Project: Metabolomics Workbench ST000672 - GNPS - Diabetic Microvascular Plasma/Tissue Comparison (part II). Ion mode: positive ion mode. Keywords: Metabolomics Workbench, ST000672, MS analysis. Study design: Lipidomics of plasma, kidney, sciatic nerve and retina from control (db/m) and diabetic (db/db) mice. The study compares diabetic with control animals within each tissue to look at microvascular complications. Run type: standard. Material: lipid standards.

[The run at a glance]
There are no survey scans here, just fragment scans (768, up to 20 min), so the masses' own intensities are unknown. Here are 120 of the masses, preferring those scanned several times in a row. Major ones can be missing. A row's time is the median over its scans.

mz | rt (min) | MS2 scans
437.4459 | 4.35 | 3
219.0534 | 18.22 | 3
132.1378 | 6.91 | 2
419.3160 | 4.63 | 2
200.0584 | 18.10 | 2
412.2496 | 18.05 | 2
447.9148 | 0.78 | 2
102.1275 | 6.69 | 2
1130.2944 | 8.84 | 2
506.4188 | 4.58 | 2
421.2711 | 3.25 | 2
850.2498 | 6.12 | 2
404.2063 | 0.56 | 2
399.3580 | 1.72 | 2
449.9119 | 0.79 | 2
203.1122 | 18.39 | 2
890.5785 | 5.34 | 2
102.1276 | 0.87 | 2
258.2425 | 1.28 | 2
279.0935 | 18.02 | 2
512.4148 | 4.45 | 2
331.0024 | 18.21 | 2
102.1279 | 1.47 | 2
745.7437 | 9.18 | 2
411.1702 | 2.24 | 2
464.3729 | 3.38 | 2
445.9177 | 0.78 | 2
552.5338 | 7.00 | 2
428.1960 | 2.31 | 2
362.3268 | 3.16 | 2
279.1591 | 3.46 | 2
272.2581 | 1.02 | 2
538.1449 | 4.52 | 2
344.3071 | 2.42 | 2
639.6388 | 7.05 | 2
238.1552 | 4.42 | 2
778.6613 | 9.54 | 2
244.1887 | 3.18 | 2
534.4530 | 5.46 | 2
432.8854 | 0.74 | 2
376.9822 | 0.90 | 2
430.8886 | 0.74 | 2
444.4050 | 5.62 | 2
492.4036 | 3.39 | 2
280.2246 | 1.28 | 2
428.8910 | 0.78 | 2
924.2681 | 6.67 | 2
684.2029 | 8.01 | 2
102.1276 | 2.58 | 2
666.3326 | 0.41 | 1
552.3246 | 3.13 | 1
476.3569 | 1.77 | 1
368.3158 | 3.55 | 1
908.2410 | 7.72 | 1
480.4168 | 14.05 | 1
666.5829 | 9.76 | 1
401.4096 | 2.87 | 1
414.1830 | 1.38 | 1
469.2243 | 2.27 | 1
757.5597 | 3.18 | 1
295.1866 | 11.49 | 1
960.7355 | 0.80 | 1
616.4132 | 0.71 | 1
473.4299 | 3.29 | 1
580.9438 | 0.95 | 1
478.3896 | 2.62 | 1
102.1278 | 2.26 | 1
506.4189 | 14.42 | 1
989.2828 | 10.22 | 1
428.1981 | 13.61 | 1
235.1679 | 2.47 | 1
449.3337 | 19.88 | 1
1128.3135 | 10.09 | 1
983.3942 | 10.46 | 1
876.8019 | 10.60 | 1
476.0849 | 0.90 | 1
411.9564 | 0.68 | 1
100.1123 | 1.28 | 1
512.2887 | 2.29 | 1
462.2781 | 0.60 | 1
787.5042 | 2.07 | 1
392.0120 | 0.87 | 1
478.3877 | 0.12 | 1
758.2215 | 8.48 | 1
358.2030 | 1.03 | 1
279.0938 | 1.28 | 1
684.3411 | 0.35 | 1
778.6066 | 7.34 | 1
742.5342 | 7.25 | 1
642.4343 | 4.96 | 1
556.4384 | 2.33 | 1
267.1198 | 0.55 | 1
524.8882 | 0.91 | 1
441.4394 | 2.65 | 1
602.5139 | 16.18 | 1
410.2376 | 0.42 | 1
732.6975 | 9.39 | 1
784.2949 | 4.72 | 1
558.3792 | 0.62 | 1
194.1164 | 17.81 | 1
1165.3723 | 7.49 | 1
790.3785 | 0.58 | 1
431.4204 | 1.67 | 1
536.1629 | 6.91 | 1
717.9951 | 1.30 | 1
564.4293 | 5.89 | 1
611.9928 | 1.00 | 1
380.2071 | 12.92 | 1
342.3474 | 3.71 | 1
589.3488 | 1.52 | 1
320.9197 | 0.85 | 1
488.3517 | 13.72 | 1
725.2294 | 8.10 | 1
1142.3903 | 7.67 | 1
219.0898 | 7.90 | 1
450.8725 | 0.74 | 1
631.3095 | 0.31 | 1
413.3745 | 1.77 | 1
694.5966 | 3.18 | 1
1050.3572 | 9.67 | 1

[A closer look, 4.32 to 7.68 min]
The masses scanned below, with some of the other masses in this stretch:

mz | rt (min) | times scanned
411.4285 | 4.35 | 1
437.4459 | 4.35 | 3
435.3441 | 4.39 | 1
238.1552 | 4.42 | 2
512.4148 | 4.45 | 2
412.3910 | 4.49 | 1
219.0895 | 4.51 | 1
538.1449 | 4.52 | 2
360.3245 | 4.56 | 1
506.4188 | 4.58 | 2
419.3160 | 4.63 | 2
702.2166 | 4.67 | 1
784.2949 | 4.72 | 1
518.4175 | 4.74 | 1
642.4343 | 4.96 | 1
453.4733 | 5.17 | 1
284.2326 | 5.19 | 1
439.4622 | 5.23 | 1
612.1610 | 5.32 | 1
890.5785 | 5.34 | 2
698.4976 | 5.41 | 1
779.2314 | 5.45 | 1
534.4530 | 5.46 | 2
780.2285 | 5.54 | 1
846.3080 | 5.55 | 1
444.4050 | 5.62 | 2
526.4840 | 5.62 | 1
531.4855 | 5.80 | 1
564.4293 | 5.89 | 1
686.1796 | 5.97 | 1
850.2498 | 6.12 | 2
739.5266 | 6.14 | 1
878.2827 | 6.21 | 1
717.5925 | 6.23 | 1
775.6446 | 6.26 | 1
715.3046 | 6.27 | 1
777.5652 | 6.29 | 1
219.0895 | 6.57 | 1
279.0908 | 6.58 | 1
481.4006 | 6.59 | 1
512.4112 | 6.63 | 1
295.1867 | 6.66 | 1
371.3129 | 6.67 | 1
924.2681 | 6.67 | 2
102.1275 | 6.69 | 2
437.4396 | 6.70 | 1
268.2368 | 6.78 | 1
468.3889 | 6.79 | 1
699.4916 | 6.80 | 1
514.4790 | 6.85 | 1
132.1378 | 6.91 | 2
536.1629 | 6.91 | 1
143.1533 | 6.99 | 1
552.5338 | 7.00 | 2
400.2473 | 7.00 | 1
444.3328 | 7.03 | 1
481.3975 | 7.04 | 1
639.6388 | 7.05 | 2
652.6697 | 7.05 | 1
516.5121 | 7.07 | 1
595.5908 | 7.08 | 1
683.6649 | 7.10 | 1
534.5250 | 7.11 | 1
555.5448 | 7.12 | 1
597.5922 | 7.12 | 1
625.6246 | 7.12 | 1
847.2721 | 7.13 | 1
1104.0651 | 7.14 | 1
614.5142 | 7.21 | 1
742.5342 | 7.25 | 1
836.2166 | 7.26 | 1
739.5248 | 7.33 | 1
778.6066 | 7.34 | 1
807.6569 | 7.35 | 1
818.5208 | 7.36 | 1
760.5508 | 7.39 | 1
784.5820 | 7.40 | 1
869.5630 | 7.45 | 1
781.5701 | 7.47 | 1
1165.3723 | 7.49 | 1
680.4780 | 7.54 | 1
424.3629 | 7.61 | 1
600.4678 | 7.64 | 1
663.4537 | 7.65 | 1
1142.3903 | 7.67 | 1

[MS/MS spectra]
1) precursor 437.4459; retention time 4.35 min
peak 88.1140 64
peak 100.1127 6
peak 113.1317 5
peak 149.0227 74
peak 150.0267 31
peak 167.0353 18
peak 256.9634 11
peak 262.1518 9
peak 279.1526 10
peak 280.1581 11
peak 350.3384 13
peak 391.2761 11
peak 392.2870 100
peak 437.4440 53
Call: Tentative composition C28H57N2O+. This scan alone may not settle the call.

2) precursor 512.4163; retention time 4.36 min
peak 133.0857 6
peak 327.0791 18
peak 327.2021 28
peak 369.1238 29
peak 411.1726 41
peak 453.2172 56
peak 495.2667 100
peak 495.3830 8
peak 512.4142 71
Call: Tentative composition C26H58NO8+. This scan alone may not settle the call. Much of the strong signal is not assigned to this ion.

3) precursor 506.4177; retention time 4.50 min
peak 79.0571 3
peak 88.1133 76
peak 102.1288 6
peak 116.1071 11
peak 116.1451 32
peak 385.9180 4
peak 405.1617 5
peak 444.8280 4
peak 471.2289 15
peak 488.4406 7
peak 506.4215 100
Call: Low-mass fragments fit 102.1288 C6H16N+, 88.1133 C5H14N+. No confident formula. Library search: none.

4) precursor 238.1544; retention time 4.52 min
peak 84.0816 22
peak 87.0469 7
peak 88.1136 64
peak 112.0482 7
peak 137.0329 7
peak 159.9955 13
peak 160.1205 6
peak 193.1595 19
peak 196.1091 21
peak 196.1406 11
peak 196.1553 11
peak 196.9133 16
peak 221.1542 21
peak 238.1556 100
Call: Losses from the precursor: C3H6 to 196.1091. Low-mass fragments fit 84.0816 C5H10N+. Commonly read as 84.0816 (lysine or pipecolate immonium), though other structures fit. No confident formula. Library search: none.

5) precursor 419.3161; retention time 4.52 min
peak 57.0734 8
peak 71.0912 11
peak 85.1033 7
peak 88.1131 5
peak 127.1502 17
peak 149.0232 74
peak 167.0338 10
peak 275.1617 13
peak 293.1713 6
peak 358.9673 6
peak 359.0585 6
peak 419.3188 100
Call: Tentative composition C26H43O4+. (p = 0.68). Likely class: Benzene and substituted derivatives. This scan alone may not settle the call.
Fragment ions:
  419.3188 C26H43O4+ (precursor)
  167.0338 C8H7O4+
  149.0232 C8H5O3+
Structure candidates for C26H42O4 [M+H]+, most likely first:
  Diisononyl phthalate, CC(C)CCCCCCOC(=O)c1ccccc1C(=O)OCCCCCCC(C)C (9%)
  bis(4,6-dimethylheptyl) benzene-1,2-dicarboxylate, CC(C)CC(C)CCCOC(=O)c1ccccc1C(=O)OCCCC(C)CC(C)C (3%)
  not listed (88%)

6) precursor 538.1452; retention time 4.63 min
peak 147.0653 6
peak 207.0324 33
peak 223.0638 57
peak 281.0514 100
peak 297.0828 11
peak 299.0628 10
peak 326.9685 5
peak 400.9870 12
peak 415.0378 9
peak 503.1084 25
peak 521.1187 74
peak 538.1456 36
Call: Reads as siloxane background ion. (p = 0.95)

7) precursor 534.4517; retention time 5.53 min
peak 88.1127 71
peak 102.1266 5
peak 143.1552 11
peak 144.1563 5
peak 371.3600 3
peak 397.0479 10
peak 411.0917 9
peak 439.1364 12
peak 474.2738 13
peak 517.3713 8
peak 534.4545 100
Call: Low-mass fragments fit 143.1552 C8H19N2+, 88.1127 C5H14N+. No confident formula. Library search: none.

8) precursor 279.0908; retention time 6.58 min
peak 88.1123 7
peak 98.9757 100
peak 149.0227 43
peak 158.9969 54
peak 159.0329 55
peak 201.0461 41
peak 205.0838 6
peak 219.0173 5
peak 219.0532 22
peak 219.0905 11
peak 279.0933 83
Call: Reads as metal adduct ion. (p = 0.56)

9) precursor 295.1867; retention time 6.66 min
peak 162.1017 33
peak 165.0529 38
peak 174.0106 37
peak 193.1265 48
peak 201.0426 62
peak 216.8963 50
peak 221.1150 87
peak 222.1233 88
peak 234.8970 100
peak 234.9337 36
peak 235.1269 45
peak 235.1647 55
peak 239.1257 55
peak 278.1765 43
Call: Losses from the precursor: C4H8 to 239.1257, C2H4O2 to 235.1647. No confident formula. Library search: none.

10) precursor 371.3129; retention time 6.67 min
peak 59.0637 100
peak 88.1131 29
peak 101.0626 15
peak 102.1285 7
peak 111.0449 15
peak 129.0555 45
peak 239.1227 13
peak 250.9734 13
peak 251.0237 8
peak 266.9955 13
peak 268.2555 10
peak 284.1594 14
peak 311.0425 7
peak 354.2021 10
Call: Low-mass fragments fit 129.0555 C6H9O3+, 111.0449 C6H7O2+, 102.1285 C6H16N+, 88.1131 C5H14N+. No confident formula. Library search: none.

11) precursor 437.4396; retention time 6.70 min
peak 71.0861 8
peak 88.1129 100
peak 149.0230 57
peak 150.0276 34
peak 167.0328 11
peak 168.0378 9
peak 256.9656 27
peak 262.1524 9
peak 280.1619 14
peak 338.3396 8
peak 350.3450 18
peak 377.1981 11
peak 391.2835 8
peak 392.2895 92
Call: Low-mass fragments fit 88.1129 C5H14N+, 71.0861 C5H11+. No confident formula. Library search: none.

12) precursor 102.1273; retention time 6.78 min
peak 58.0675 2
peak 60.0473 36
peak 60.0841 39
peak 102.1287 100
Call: Tentative composition C6H16N+.

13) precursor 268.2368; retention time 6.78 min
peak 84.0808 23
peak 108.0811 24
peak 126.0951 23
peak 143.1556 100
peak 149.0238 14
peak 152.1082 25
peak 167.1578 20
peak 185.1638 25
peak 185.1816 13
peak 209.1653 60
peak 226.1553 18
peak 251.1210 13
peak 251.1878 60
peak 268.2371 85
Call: Low-mass fragments fit 143.1556 C8H19N2+, 108.0811 C7H10N+, 84.0808 C5H10N+. Commonly read as 84.0808 (lysine or pipecolate immonium), though other structures fit. No confident formula. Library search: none.

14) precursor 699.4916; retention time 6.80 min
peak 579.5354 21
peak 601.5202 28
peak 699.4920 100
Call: Likely formula C37H73O8P ([M+Na]+, ion C37H73NaO8P+). (p = 0.80). Likely class: Glycerophospholipids.
Fragment ions:
  699.4920 C37H73NaO8P+ (precursor)
  601.5202 C37H70NaO4+ loss of H3PO4
  579.5354 C35H72NaO4+

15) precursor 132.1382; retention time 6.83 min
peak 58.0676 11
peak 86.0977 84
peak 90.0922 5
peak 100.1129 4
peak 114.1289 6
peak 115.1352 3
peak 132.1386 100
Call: Likely formula C7H17NO ([M+H]+, ion C7H18NO+). (p = 0.79).
Fragment ions:
  132.1386 C7H18NO+ (precursor)
  114.1289 C7H16N+ loss of H2O
  100.1129 C6H14N+ loss of CH4O
  90.0922 C4H12NO+ loss of C3H6
  86.0977 C5H12N+ loss of C2H6O
Structure candidates for C7H17NO [M+H]+, most likely first:
  N-methyl-N-propylpropan-1-amine oxide, CCC[N+](C)([O-])CCC (in silico) (13%)
  not listed (87%)

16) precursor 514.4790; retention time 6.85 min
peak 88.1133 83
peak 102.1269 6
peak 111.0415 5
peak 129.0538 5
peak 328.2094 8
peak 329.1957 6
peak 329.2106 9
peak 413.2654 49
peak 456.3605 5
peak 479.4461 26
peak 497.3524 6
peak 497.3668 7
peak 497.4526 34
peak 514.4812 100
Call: Losses from the precursor: NH3 to 497.4526. Low-mass fragments fit 102.1269 C6H16N+, 88.1133 C5H14N+. No confident formula. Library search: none.

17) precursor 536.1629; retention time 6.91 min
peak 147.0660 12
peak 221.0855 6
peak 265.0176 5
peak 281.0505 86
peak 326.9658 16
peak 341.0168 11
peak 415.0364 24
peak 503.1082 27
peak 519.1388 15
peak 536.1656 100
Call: Reads as siloxane background ion. (p = 0.95)

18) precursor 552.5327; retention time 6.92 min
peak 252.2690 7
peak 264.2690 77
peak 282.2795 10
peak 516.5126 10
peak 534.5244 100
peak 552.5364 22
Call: Fragments are those of a ceramide. Mass fits Cer 18:1;O2/17:0, C35H69NO3, as [M+H]+. Double-bond positions are not determined.
Fragment ions:
  552.5364 C35H70NO3+ (precursor)
  534.5244 C35H68NO2+ loss of H2O
  516.5126 C35H66NO+ loss of 2 H2O
  282.2795 C18H36NO+
  264.2690 C18H34N+
  252.2690 C17H34N+

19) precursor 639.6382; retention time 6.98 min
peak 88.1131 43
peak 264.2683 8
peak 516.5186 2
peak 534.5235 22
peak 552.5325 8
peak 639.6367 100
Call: Low-mass fragments fit 88.1131 C5H14N+. Formula candidates: C40H83N2O3+, score 0.38. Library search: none.

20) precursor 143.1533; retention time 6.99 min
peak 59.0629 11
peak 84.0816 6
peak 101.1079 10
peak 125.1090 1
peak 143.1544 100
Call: Likely formula C8H18N2 ([M+H]+, ion C8H19N2+). (p = 0.87).
Fragment ions:
  143.1544 C8H19N2+ (precursor)
  101.1079 C5H13N2+ loss of C3H6
  84.0816 C5H10N+ loss of C3H9N
Structure candidates for C8H18N2 [M+H]+, most likely first:
  N,N'-di(propan-2-yl)ethene-1,2-diamine, CC(C)NC=CNC(C)C (6%)
  N,N'-di(propan-2-yl)ethanimidamide, CC(=NC(C)C)NC(C)C (6%)
  not listed (88%)

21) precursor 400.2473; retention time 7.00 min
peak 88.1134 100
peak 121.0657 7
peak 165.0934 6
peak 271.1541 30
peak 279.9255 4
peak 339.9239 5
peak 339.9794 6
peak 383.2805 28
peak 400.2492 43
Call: Low-mass fragments fit 121.0657 C8H9O+, 88.1134 C5H14N+. Formula candidates: C17H39NO7P+, score 0.18. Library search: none.

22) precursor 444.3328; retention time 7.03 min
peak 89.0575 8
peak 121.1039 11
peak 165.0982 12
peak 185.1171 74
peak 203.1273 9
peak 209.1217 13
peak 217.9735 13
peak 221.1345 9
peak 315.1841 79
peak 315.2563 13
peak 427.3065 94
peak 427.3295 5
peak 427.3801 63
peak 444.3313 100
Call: Tentative composition C24H46NO6+. This spectrum alone may not be enough to confirm it. (p = 0.52).
Fragment ions:
  444.3313 C24H46NO6+ (precursor)
  427.3065 C24H43O6+ loss of NH3
  315.2563 C21H33NO+•
  221.1345 C17H17+
  209.1217 C15H15N+•
  203.1273 C10H19O4+
  185.1171 C10H17O3+
Structure candidates for C24H42O6 [M+NH4]+, most likely first:
  CC(C)(C)CC(C)(C)c1ccc(OCCOCCOCCOCCOCCO)cc1 (21%)
  not listed (79%)

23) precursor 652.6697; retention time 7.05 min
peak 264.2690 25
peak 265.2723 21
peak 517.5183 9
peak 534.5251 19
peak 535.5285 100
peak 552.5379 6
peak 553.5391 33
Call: Reads as inorganic or metal-containing ion. (p = 0.80)

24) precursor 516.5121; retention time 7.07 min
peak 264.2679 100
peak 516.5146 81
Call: Comes out with scan 18, and the two masses fit one molecule, C35H69NO3, as [M+H]+ there and [M+H-2H2O]+ here. A weak lead: Cer 35:1;O2, C35H69NO3, [M+H-2H2O]+. (p = 0.66).
Fragment ions:
  516.5146 C35H66NO+ (precursor)
  264.2679 C18H34N+

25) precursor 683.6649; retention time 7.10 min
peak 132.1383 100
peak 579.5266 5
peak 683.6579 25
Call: Low-mass fragments fit 132.1383 C7H18NO+. Formula candidates: C42H87N2O4+, score 0.34. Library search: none.

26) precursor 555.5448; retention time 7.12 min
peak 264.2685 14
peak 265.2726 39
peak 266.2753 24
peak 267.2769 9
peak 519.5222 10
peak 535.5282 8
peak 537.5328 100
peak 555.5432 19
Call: Losses from the precursor: H2O to 537.5328, 2 H2O to 519.5222. No confident formula. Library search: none.

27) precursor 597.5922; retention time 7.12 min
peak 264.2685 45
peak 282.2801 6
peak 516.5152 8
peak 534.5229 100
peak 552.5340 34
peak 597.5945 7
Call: Probably Cer 37:1;O2, C37H73NO3, as [M+NH4]+. (p = 0.81).
Fragment ions:
  597.5945 C37H77N2O3+ (precursor)
  552.5340 C35H70NO3+ loss of C2H7N
  534.5229 C35H68NO2+
  516.5152 C35H66NO+
  282.2801 C18H36NO+
  264.2685 C18H34N+

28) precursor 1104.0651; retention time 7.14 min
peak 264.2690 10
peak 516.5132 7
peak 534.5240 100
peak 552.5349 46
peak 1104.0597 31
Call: Tentative composition C70H139N2O6+. Much of the strong signal is not assigned to this ion.

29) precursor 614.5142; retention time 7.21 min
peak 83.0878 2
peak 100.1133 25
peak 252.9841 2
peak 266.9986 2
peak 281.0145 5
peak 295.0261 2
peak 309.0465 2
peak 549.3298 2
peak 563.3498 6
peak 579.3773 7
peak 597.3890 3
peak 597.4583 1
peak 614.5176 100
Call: Tentative composition C39H68NO4+. This ion alone may not settle the call. (p = 0.85).
Fragment ions:
  614.5176 C39H68NO4+ (precursor)
  100.1133 C6H14N+

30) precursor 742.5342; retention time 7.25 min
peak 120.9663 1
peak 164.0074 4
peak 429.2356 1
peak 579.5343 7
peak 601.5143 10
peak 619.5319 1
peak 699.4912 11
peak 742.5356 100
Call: A weak lead: PE 34:0, C39H78NO8P, [M+Na]+. (p = 0.66).
Fragment ions:
  742.5356 C39H78NNaO8P+ (precursor)
  699.4912 C37H73NaO8P+ loss of C2H5N
  601.5143 C37H70NaO4+
  429.2356 C20H39NaO6P+

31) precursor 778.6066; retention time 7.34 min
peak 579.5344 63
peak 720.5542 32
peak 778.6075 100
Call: Tentative composition C44H86NNaO6P+. This ion alone may not settle the call.

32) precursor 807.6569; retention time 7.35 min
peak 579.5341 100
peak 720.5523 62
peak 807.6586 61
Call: A weak lead: HexCer 42:3;O3, C48H89NO9, [M+H-H2O]+. The selected precursor is its M+1 isotope peak. (p = 0.57)

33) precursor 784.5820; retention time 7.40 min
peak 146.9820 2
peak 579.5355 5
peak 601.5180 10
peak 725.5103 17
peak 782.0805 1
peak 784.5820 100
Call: Tentative composition C42H84NNaO8P+. (p = 0.63).
Fragment ions:
  784.5820 C42H84NNaO8P+ (precursor)
  725.5103 C39H75NaO8P+ loss of C3H9N
  146.9820 C2H5NaO4P+

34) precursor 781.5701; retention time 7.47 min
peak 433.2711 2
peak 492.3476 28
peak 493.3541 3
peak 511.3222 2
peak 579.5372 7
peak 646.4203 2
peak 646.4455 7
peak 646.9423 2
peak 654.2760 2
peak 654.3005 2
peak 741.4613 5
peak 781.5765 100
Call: Tentative composition C43H83NaO8P+. This ion alone may not settle the call.

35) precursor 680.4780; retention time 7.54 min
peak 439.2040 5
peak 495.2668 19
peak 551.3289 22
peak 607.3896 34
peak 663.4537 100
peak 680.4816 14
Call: Likely Tris(2,4-di-tert-butylphenyl)phosphate, CC(C)(C)c1ccc(OP(=O)(Oc2ccc(C(C)(C)C)cc2C(C)(C)C)Oc2ccc(C(C)(C)C)cc2C(C)(C)C)c(C(C)(C)C)c1 or a close isomer (C42H63O4P, [M+NH4]+). (p = 0.78).
Fragment ions:
  680.4816 C42H67NO4P+ (precursor)
  663.4537 C42H64O4P+ loss of NH3
  607.3896 C38H56O4P+ loss of C4H11N
  551.3289 C34H48O4P+
  495.2668 C30H40O4P+
  439.2040 C26H32O4P+
Structure candidates for C42H63O4P [M+NH4]+, most likely first:
  Tris(2,4-di-tert-butylphenyl)phosphate, CC(C)(C)c1ccc(OP(=O)(Oc2ccc(C(C)(C)C)cc2C(C)(C)C)Oc2ccc(C(C)(C)C)cc2C(C)(C)C)c(C(C)(C)C)c1 (37%)
  tris(3,5-ditert-butylphenyl) phosphate, CC(C)(C)c1cc(OP(=O)(Oc2cc(C(C)(C)C)cc(C(C)(C)C)c2)Oc2cc(C(C)(C)C)cc(C(C)(C)C)c2)cc(C(C)(C)C)c1 (4%)
  not listed (59%)

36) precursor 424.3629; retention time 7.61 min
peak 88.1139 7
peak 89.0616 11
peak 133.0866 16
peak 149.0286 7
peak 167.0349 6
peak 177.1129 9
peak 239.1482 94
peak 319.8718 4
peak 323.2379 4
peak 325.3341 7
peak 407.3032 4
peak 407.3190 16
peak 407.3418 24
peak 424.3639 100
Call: Tentative composition C22H50NO6+. This spectrum alone may not be enough to confirm it. (p = 0.63).
Fragment ions:
  424.3639 C22H50NO6+ (precursor)
  239.1482 C10H23O6+
Structure candidates for C22H46O6 [M+NH4]+, most likely first:
  Laureth-5, CCCCCCCCCCCCOCCOCCOCCOCCOCCO (39%)
  not listed (61%)

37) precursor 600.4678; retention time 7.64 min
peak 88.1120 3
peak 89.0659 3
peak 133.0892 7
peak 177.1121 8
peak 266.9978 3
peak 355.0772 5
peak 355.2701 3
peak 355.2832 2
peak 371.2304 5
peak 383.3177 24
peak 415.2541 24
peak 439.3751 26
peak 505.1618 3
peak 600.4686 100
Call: Tentative composition C30H66NO10+. This spectrum alone may not be enough to confirm it.

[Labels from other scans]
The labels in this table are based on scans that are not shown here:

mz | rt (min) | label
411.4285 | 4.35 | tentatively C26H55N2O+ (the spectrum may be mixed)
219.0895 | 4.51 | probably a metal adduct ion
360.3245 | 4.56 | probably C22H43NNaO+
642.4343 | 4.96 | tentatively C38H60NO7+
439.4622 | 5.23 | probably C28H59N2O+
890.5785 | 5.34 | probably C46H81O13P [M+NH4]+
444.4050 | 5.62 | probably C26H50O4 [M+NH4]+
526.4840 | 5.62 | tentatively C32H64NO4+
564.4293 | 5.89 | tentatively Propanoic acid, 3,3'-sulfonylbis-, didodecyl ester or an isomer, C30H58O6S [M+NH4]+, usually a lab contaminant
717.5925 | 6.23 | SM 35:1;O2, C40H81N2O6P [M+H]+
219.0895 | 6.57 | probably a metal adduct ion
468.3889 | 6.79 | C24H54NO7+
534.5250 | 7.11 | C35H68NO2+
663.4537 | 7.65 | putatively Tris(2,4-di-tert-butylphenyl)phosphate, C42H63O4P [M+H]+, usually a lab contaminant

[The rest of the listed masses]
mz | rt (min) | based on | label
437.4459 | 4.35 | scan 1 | tentatively C28H57N2O+
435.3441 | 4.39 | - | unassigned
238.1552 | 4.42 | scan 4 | unassigned
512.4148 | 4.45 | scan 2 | tentatively C26H58NO8+ (the spectrum may be mixed)
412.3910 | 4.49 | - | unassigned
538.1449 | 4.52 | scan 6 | probably a siloxane background ion
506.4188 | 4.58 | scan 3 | unassigned
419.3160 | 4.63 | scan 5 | tentatively C26H43O4+
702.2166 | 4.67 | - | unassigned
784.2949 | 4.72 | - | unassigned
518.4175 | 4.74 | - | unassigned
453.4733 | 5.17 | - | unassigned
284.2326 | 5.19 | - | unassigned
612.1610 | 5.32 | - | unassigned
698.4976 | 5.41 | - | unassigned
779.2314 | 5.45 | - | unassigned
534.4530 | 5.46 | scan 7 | unassigned
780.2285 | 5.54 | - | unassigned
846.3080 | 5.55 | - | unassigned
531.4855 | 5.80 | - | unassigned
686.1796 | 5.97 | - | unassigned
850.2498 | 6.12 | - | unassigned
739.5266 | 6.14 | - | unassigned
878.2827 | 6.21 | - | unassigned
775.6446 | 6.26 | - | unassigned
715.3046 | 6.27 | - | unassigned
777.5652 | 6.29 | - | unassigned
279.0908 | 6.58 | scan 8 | probably a metal adduct ion
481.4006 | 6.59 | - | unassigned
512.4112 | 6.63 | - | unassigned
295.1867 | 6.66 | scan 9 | unassigned
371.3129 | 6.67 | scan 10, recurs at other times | unassigned (perhaps background, or a peak's tail)
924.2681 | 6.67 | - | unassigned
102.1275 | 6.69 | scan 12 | tentatively C6H16N+
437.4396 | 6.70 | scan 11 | unassigned
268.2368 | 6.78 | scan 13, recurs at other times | unassigned (perhaps background, or a peak's tail)
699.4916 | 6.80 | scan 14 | probably C37H73O8P [M+Na]+
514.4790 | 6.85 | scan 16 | unassigned
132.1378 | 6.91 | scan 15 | probably C7H17NO [M+H]+
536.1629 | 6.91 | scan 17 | probably a siloxane background ion
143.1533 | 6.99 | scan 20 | probably C8H18N2 [M+H]+
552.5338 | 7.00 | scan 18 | Cer 18:1;O2/17:0, C35H69NO3 [M+H]+
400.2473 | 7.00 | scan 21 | unassigned
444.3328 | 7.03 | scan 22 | tentatively C24H46NO6+
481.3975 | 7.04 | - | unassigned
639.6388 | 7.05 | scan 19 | unassigned
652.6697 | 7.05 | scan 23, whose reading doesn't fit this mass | unassigned
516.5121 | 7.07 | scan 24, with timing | probably [M+H-2H2O]+ of the molecule that gives 552.5338 (Cer 18:1;O2/17:0)
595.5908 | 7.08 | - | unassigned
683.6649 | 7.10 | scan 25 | unassigned
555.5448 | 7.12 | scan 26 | unassigned
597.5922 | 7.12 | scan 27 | likely Cer 37:1;O2, C37H73NO3 [M+NH4]+
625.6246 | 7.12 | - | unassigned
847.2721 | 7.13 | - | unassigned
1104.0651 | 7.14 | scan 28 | tentatively C70H139N2O6+ (the spectrum may be mixed)
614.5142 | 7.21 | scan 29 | tentatively C39H68NO4+
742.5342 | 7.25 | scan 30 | tentatively PE 34:0, C39H78NO8P [M+Na]+
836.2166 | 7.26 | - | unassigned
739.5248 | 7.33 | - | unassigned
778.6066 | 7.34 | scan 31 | tentatively C44H86NNaO6P+
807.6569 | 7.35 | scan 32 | perhaps an isotope peak of C48H88NO8+
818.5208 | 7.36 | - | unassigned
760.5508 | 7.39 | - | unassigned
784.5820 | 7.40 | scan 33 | tentatively C42H84NNaO8P+
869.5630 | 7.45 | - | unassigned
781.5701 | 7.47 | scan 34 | tentatively C43H83NaO8P+
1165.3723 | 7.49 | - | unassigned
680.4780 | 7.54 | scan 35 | likely Tris(2,4-di-tert-butylphenyl)phosphate or an isomer, C42H63O4P [M+NH4]+, usually a lab contaminant
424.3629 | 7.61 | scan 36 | tentatively C22H50NO6+
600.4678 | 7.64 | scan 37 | tentatively C30H66NO10+
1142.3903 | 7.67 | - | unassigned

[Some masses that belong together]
- At 7.00 min, 2 masses probably come from one molecule, Cer 18:1;O2/17:0 (C35H69NO3): 552.5338 [M+H]+ and 516.5121 [M+H-2H2O]+.